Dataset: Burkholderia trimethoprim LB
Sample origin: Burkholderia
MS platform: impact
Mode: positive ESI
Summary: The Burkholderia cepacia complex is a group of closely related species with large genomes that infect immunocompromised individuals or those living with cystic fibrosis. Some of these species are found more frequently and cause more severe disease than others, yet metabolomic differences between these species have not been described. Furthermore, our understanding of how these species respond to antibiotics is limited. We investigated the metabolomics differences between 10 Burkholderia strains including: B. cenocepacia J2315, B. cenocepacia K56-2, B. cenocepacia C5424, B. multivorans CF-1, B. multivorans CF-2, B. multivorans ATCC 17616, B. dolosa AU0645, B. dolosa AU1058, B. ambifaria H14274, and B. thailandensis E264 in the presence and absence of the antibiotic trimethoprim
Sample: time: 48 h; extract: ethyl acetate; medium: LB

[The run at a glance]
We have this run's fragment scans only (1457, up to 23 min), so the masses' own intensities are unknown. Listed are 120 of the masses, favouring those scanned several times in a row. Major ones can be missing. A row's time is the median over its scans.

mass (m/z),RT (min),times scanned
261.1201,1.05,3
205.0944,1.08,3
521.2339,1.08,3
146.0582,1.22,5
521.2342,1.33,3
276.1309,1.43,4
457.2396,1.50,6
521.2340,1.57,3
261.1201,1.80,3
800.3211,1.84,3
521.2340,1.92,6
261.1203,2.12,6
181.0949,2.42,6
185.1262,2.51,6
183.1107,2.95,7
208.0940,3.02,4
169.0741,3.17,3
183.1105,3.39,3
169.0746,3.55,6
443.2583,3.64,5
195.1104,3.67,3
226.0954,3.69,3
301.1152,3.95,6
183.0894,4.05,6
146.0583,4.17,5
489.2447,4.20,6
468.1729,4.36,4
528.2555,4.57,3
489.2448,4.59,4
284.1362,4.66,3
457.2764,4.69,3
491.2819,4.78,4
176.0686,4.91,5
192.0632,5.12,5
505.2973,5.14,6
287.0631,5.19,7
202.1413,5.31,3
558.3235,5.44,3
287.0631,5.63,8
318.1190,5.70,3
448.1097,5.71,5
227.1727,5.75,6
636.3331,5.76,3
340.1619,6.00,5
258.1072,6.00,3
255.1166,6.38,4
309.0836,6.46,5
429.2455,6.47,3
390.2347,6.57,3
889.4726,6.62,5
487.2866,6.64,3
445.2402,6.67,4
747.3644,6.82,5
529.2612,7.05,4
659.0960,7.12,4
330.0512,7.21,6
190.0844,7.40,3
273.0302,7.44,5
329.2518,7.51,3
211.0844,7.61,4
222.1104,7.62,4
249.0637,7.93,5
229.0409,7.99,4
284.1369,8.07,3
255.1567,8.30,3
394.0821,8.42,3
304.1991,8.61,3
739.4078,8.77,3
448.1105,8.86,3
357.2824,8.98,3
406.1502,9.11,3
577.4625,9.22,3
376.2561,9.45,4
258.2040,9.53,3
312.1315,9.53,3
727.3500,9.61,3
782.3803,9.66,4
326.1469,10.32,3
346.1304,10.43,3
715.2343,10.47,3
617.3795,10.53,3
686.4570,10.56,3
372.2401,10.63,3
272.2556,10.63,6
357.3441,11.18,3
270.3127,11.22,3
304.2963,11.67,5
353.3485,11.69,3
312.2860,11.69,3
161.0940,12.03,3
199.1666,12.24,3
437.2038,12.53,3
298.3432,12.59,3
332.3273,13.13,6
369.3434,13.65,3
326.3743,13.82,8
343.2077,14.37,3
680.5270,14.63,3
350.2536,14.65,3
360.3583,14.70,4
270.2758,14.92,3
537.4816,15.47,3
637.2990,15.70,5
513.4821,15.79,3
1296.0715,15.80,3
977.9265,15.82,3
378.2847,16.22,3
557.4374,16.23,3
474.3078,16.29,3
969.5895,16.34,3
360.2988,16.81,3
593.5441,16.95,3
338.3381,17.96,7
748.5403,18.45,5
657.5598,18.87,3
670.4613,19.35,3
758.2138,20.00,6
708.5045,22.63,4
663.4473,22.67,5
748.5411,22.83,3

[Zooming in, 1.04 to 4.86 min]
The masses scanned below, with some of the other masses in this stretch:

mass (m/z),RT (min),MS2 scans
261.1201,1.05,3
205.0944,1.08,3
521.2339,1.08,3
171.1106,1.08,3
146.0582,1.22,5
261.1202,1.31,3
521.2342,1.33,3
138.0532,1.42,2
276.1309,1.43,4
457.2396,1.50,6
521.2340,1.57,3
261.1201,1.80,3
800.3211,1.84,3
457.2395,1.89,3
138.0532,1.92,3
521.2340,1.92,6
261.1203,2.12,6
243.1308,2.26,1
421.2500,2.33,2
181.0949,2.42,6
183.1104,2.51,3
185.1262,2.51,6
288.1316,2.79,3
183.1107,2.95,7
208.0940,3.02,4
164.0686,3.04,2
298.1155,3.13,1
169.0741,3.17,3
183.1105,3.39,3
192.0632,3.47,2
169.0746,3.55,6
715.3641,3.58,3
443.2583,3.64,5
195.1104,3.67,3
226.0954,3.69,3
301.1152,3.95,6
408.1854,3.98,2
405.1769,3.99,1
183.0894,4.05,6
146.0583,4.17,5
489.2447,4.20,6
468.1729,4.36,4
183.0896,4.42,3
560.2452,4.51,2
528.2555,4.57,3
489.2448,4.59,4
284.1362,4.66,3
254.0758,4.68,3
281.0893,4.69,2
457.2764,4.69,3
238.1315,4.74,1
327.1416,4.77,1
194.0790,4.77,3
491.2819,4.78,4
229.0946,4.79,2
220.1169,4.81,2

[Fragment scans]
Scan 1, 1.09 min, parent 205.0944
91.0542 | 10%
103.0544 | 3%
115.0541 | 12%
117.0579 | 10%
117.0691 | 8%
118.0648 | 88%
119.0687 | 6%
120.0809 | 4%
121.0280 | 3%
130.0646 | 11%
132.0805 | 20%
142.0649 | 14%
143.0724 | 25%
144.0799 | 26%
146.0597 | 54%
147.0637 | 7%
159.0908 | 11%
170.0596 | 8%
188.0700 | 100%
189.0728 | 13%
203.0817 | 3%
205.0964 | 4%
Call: Composition C11H13N2O2+; not identified further. Likely class: Indoles and derivatives.
Peak formulas, by exact mass:
- m/z 91.0542 C7H7+
- m/z 115.0541 C9H7+
- m/z 117.0691 C9H9+
- m/z 118.0648 C8H8N+
- m/z 130.0646 C9H8N+
- m/z 132.0805 C9H10N+
- m/z 142.0649 C10H8N+
- m/z 143.0724 C10H9N+•
- m/z 144.0799 C10H10N+
- m/z 146.0597 C9H8NO+
- m/z 159.0908 C10H11N2+
- m/z 170.0596 C11H8NO+
- m/z 188.0700 C11H10NO2+
- m/z 205.0964 C11H13N2O2+ precursor

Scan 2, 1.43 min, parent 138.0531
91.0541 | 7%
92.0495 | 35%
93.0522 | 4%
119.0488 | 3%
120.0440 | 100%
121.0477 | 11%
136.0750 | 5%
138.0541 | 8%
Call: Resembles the [M+H]+ spectrum of DIBOA (O=C1C(O)Oc2ccccc2N1O, m/z 182.0448); the precursor differs by -CO2. So [M+H]+ of C7H7NO2. Probably a carboxyl group missing; the site is not known. The formula is firmer than the structure.
Peak formulas, by exact mass:
- m/z 92.0495 C6H6N+
- m/z 120.0440 C7H6NO+
- m/z 138.0541 C7H8NO2+ precursor

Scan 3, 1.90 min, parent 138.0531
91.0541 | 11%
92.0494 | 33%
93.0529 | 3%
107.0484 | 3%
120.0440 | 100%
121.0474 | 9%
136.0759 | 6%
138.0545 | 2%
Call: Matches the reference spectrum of 2-Aminobenzoic acid. Formula C7H7NO2, ion [M+H]+, structure Nc1ccccc1C(=O)O.
Peak formulas, by exact mass:
- m/z 92.0494 C6H6N+
- m/z 120.0440 C7H6NO+
- m/z 138.0545 C7H8NO2+ precursor

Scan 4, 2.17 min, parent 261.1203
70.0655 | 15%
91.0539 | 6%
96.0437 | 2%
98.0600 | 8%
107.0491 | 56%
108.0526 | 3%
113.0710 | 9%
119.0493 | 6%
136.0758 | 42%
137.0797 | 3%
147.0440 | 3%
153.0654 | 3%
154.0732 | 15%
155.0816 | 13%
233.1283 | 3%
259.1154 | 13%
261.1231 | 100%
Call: [M+H]+ of C14H16N2O3; probably cyclo(tyrosyl-prolyl), O=C1NC(Cc2ccc(O)cc2)C(=O)N2CCCC12 or a near isomer. Likely class: Carboxylic acids and derivatives.
Peak formulas, by exact mass:
- m/z 70.0655 C4H8N+
- m/z 91.0539 C7H7+
- m/z 98.0600 C5H8NO+
- m/z 107.0491 C7H7O+
- m/z 113.0710 C5H9N2O+
- m/z 119.0493 C8H7O+
- m/z 136.0758 C8H10NO+
- m/z 147.0440 C9H7O2+
- m/z 153.0654 C7H9N2O2+
- m/z 154.0732 C7H10N2O2+•
- m/z 155.0816 C7H11N2O2+
- m/z 233.1283 C13H17N2O2+
- m/z 261.1231 C14H17N2O3+ precursor

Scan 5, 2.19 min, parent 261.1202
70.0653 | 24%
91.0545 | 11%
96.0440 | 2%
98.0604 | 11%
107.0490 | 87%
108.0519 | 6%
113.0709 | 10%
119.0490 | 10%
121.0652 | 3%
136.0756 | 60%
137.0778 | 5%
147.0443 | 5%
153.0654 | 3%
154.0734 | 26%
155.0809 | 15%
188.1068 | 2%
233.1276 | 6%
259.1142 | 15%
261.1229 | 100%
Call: [M+H]+ of C14H16N2O3; probably cyclo(tyrosyl-prolyl), O=C1NC(Cc2ccc(O)cc2)C(=O)N2CCCC12 or a near isomer. Likely class: Carboxylic acids and derivatives.
Peak formulas, by exact mass:
- m/z 70.0653 C4H8N+
- m/z 91.0545 C7H7+
- m/z 98.0604 C5H8NO+
- m/z 107.0490 C7H7O+
- m/z 113.0709 C5H9N2O+
- m/z 119.0490 C8H7O+
- m/z 136.0756 C8H10NO+
- m/z 147.0443 C9H7O2+
- m/z 154.0734 C7H10N2O2+•
- m/z 155.0809 C7H11N2O2+
- m/z 233.1276 C13H17N2O2+
- m/z 261.1229 C14H17N2O3+ precursor

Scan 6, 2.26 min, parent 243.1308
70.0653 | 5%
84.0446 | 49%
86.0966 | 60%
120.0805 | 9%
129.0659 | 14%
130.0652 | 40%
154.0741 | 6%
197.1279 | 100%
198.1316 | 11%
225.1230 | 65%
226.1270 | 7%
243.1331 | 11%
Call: Likely formula C11H18N2O4 ([M+H]+, ion C11H19N2O4+). Likely class: Carboxylic acids and derivatives.
Structure candidates for C11H18N2O4 [M+H]+, most likely first:
- 3-(5-butan-2-yl-3,6-dioxopiperazin-2-yl)propanoic acid, CCC(C)C1NC(=O)C(CCC(=O)O)NC1=O: 0.07
- PyroglutamylIsoleucine, CCC(C)C(NC(=O)C1CCC(=O)N1)C(=O)O: 0.06
- Pyroglutamylleucine, CC(C)CC(NC(=O)C1CCC(=O)N1)C(=O)O: 0.05
- something else: 0.82
Peak formulas, by exact mass:
- m/z 70.0653 C4H8N+
- m/z 84.0446 C4H6NO+
- m/z 86.0966 C5H12N+
- m/z 120.0805 C8H10N+
- m/z 129.0659 C5H9N2O2+
- m/z 130.0652 C9H8N+
- m/z 197.1279 C10H17N2O2+
- m/z 225.1230 C11H17N2O3+
- m/z 243.1331 C11H19N2O4+ precursor

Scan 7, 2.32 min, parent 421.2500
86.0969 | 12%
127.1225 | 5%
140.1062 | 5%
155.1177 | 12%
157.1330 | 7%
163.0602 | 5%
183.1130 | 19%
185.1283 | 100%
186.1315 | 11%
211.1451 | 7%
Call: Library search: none. Candidate ion formulas, none certain: C19H37N2O8+ 0.61. If C19H37N2O8+: assigned ions: 211.1451 C11H19N2O2+, 185.1283 C9H17N2O2+, 183.1130 C9H15N2O2+, 163.0602 C6H11O5+, 157.1330 C8H17N2O+, 155.1177 C8H15N2O+, 140.1062 C8H14NO+, 127.1225 C7H15N2+, 86.0969 C5H12N+.

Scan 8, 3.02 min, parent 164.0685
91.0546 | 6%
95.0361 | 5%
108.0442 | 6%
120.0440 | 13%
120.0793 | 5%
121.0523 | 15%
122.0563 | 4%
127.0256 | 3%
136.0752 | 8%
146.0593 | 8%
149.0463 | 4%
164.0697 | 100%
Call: Likely formula C9H9NO2 ([M+H]+, ion C9H10NO2+).
Structure candidates for C9H9NO2 [M+H]+, most likely first:
- 3,4-dihydro-2H-quinolizine-1,6-dione, O=C1CCCn2c1cccc2=O: 0.18
- 3-hydroxy-5-methyl-5,6-dihydrocyclopenta[b]pyridin-7-one, CC1CC(=O)c2ncc(O)cc21: 0.14
- something else: 0.68
Peak formulas, by exact mass:
- m/z 91.0546 C7H7+
- m/z 95.0361 C5H5NO+•
- m/z 108.0442 C6H6NO+
- m/z 120.0440 C7H6NO+
- m/z 121.0523 C7H7NO+•
- m/z 136.0752 C8H10NO+
- m/z 146.0593 C9H8NO+
- m/z 149.0463 C8H7NO2+•
- m/z 164.0697 C9H10NO2+ precursor

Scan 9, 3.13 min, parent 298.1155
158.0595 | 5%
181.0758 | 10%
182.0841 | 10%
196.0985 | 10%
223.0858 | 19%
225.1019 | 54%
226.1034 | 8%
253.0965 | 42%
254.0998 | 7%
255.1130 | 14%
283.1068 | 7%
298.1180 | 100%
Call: Likely formula C16H15N3O3 ([M+H]+, ion C16H16N3O3+).
Peak formulas, by exact mass:
- m/z 158.0595 C10H8NO+
- m/z 181.0758 C12H9N2+
- m/z 182.0841 C12H10N2+•
- m/z 196.0985 C13H12N2+•
- m/z 223.0858 C14H11N2O+
- m/z 225.1019 C14H13N2O+
- m/z 253.0965 C15H13N2O2+
- m/z 255.1130 C15H15N2O2+
- m/z 298.1180 C16H16N3O3+ precursor

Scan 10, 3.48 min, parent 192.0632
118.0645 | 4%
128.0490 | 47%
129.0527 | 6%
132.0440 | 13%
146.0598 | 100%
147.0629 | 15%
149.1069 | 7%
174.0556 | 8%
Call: Likely (2-oxo-2,3-dihydro-1H-indol-3-yl)acetic acid, O=C(O)CC1C(O)=Nc2ccccc21 (C10H9NO3, [M+H]+). Likely class: Indoles and derivatives.
Structure candidates for C10H9NO3 [M+H]+, most likely first:
- (2-oxo-2,3-dihydro-1H-indol-3-yl)acetic acid, O=C(O)CC1C(O)=Nc2ccccc21: 0.88
- something else: 0.12
Peak formulas, by exact mass:
- m/z 118.0645 C8H8N+
- m/z 128.0490 C9H6N+
- m/z 132.0440 C8H6NO+ from *C1C(O)=Nc2ccccc21
- m/z 146.0598 C9H8NO+
- m/z 174.0556 C10H8NO2+

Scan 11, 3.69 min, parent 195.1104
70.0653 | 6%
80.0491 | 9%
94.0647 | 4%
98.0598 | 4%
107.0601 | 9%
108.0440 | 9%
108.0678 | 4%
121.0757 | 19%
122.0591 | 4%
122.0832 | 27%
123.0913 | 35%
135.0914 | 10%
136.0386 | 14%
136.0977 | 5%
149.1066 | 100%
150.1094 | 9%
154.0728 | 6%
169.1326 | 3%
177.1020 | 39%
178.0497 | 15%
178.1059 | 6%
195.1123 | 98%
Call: Likely formula C10H14N2O2 ([M+H]+, ion C10H15N2O2+).
Peak formulas, by exact mass:
- m/z 70.0653 C4H8N+
- m/z 80.0491 C5H6N+
- m/z 107.0601 C6H7N2+
- m/z 108.0440 C6H6NO+
- m/z 121.0757 C7H9N2+
- m/z 122.0591 C7H8NO+
- m/z 122.0832 C7H10N2+•
- m/z 123.0913 C7H11N2+
- m/z 135.0914 C8H11N2+
- m/z 136.0386 C7H6NO2+
- m/z 149.1066 C9H13N2+
- m/z 177.1020 C10H13N2O+
- m/z 195.1123 C10H15N2O2+ precursor

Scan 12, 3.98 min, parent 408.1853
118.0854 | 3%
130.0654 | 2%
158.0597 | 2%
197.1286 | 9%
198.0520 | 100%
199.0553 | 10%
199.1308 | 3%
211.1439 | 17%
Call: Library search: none. Candidate ion formulas, none certain: C21H27N3NaO4+ 0.08.

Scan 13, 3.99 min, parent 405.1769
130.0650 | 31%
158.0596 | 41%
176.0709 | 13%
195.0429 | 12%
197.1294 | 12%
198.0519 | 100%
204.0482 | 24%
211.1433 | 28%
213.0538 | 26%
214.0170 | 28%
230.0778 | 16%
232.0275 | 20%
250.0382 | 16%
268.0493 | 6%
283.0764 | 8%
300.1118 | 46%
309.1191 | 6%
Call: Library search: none. Candidate ion formulas, none certain: C16H29N4O6S+ 0.09. Fragments with one fitting formula: 130.0650 C9H8N+. Often a marker: 130.0650 (indole methylene); isomers are possible.

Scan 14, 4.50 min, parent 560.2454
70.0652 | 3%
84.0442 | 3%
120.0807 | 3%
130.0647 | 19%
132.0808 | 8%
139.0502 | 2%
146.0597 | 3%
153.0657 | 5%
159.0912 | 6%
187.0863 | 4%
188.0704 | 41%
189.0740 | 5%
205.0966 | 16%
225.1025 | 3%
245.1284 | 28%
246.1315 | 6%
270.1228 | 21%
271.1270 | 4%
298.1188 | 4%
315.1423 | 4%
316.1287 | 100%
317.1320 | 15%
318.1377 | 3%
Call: Likely formula C30H33N5O6 ([M+H]+, ion C30H34N5O6+). Likely class: Carboxylic acids and derivatives.
Peak formulas, by exact mass:
- m/z 130.0647 C9H8N+
- m/z 132.0808 C9H10N+
- m/z 153.0657 C7H9N2O2+
- m/z 159.0912 C10H11N2+
- m/z 188.0704 C11H10NO2+
- m/z 205.0966 C11H13N2O2+
- m/z 245.1284 C14H17N2O2+
- m/z 270.1228 C15H16N3O2+
- m/z 316.1287 C16H18N3O4+

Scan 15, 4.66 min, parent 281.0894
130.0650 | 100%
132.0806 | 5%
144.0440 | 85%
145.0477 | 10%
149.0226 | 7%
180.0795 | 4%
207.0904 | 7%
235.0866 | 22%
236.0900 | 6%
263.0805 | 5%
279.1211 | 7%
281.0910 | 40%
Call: Composition C16H13N2O3+; not identified further.
Peak formulas, by exact mass:
- m/z 130.0650 C9H8N+
- m/z 144.0440 C9H6NO+
- m/z 149.0226 C8H5O3+
- m/z 207.0904 C14H11N2+
- m/z 235.0866 C15H11N2O+
- m/z 263.0805 C16H11N2O2+
- m/z 281.0910 C16H13N2O3+ precursor

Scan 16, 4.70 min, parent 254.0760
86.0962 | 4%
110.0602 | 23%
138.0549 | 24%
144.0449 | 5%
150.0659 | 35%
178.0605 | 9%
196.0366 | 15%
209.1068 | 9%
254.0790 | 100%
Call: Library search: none. Candidate ion formulas, none certain: C10H12N3O5+ 0.21; C13H13NNaO3+ 0.08. Fragments with one fitting formula: 110.0602 C6H8NO+.

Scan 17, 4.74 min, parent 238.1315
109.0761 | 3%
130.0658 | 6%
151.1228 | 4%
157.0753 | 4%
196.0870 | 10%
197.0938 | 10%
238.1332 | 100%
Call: Composition C15H16N3+; not identified further.
Peak formulas, by exact mass:
- m/z 109.0761 C6H9N2+
- m/z 130.0658 C9H8N+
- m/z 157.0753 C10H9N2+
- m/z 196.0870 C12H10N3+
- m/z 197.0938 C12H11N3+•
- m/z 238.1332 C15H16N3+ precursor

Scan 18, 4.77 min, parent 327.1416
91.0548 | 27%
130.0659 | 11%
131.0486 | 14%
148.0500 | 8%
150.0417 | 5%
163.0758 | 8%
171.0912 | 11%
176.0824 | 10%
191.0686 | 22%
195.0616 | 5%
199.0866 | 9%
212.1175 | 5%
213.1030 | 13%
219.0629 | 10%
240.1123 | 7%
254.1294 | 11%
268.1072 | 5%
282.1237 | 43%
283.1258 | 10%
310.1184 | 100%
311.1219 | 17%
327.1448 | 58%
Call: Likely formula C17H18N4O3 ([M+H]+, ion C17H19N4O3+).
Peak formulas, by exact mass:
- m/z 91.0548 C7H7+
- m/z 130.0659 C9H8N+
- m/z 131.0486 C9H7O+
- m/z 148.0500 C7H6N3O+
- m/z 163.0758 C10H11O2+
- m/z 171.0912 C11H11N2+
- m/z 176.0824 C9H10N3O+
- m/z 191.0686 C9H9N3O2+•
- m/z 199.0866 C12H11N2O+
- m/z 212.1175 C13H14N3+
- m/z 213.1030 C13H13N2O+
- m/z 219.0629 C10H9N3O3+•
- m/z 240.1123 C14H14N3O+
- m/z 254.1294 C15H16N3O+
- m/z 268.1072 C15H14N3O2+
- m/z 282.1237 C16H16N3O2+
- m/z 310.1184 C17H16N3O3+
- m/z 327.1448 C17H19N4O3+ precursor

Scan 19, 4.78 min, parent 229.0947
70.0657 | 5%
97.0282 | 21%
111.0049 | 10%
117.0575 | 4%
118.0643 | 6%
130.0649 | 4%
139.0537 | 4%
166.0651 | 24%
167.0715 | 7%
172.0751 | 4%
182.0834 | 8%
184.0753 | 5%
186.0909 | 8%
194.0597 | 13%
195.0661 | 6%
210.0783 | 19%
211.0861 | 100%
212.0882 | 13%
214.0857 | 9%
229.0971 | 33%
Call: Likely formula C13H12N2O2 ([M+H]+, ion C13H13N2O2+). Likely class: Benzene and substituted derivatives.
Structure candidates for C13H12N2O2 [M+H]+, most likely first:
- 2-(2-aminoanilino)benzoic acid, Nc1ccccc1Nc1ccccc1C(=O)O: 0.40
- 2-(4-aminoanilino)benzoic acid, Nc1ccc(Nc2ccccc2C(=O)O)cc1: 0.04
- something else: 0.56
Peak formulas, by exact mass:
- m/z 70.0657 C4H8N+
- m/z 97.0282 C5H5O2+
- m/z 118.0643 C8H8N+
- m/z 130.0649 C9H8N+
- m/z 139.0537 C11H7+
- m/z 166.0651 C12H8N+
- m/z 184.0753 C12H10NO+
- m/z 186.0909 C12H12NO+
- m/z 194.0597 C13H8NO+
- m/z 210.0783 C13H10N2O+•
- m/z 211.0861 C13H11N2O+
- m/z 229.0971 C13H13N2O2+ precursor

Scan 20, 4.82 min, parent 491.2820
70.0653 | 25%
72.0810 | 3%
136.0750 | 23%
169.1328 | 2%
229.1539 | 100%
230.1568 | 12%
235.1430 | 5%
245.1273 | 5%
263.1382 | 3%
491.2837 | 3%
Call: Composition C25H39N4O6+; not identified further.
Peak formulas, by exact mass:
- m/z 70.0653 C4H8N+
- m/z 136.0750 C8H10NO+
- m/z 229.1539 C11H21N2O3+
- m/z 235.1430 C13H19N2O2+
- m/z 245.1273 C14H17N2O2+
- m/z 491.2837 C25H39N4O6+ precursor

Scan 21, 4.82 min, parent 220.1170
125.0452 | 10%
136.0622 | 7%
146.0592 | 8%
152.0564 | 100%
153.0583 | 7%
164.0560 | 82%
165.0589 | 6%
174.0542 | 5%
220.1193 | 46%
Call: Composition C10H14N5O+; not identified further.
Peak formulas, by exact mass:
- m/z 125.0452 C4H5N4O+
- m/z 136.0622 C5H6N5+
- m/z 152.0564 C5H6N5O+
- m/z 164.0560 C6H6N5O+
- m/z 220.1193 C10H14N5O+ precursor

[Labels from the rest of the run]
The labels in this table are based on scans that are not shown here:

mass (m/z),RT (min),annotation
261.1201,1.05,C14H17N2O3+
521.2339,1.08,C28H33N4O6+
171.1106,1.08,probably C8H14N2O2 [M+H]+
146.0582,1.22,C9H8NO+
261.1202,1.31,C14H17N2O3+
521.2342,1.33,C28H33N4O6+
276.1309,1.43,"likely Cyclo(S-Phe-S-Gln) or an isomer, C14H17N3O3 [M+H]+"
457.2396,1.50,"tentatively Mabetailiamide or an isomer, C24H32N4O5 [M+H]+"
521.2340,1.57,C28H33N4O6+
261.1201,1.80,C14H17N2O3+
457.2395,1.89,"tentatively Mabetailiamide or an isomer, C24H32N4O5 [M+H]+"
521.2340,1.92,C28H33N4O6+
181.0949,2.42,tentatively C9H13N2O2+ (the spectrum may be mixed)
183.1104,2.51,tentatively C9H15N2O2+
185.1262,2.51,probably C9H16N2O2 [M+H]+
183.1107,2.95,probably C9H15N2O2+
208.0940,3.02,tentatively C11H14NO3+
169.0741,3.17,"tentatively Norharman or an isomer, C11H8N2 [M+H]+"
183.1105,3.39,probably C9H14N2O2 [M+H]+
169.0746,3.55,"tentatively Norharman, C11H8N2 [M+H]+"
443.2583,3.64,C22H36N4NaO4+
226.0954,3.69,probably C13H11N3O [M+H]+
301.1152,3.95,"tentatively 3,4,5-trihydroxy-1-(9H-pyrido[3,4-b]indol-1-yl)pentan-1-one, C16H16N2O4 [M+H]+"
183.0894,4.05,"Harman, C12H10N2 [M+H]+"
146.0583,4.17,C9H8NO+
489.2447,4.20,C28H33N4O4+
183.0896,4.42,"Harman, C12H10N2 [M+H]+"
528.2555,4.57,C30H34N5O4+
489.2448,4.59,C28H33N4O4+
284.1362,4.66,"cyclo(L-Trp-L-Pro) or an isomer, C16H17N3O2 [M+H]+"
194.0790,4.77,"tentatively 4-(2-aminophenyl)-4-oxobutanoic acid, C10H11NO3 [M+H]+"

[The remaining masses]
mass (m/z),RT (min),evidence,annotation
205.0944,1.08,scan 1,C11H13N2O2+
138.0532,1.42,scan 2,probably C7H7NO2 [M+H]+
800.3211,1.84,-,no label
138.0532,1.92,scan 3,"putatively 2-Aminobenzoic acid, C7H7NO2 [M+H]+"
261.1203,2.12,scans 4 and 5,"likely cyclo(tyrosyl-prolyl) or an isomer, C14H16N2O3 [M+H]+"
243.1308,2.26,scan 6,probably C11H18N2O4 [M+H]+
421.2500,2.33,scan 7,no label
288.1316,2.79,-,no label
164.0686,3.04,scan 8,probably C9H9NO2 [M+H]+
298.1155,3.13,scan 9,probably C16H15N3O3 [M+H]+
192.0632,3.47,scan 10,"likely (2-oxo-2,3-dihydro-1H-indol-3-yl)acetic acid, C10H9NO3 [M+H]+"
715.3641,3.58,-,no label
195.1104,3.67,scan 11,probably C10H14N2O2 [M+H]+
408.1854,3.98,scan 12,no label
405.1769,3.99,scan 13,no label
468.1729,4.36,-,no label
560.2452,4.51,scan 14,probably C30H33N5O6 [M+H]+
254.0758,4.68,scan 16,no label
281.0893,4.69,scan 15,C16H13N2O3+
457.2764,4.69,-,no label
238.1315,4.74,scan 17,C15H16N3+
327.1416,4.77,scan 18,probably C17H18N4O3 [M+H]+
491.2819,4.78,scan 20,C25H39N4O6+
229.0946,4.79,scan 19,probably C13H12N2O2 [M+H]+
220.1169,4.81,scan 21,C10H14N5O+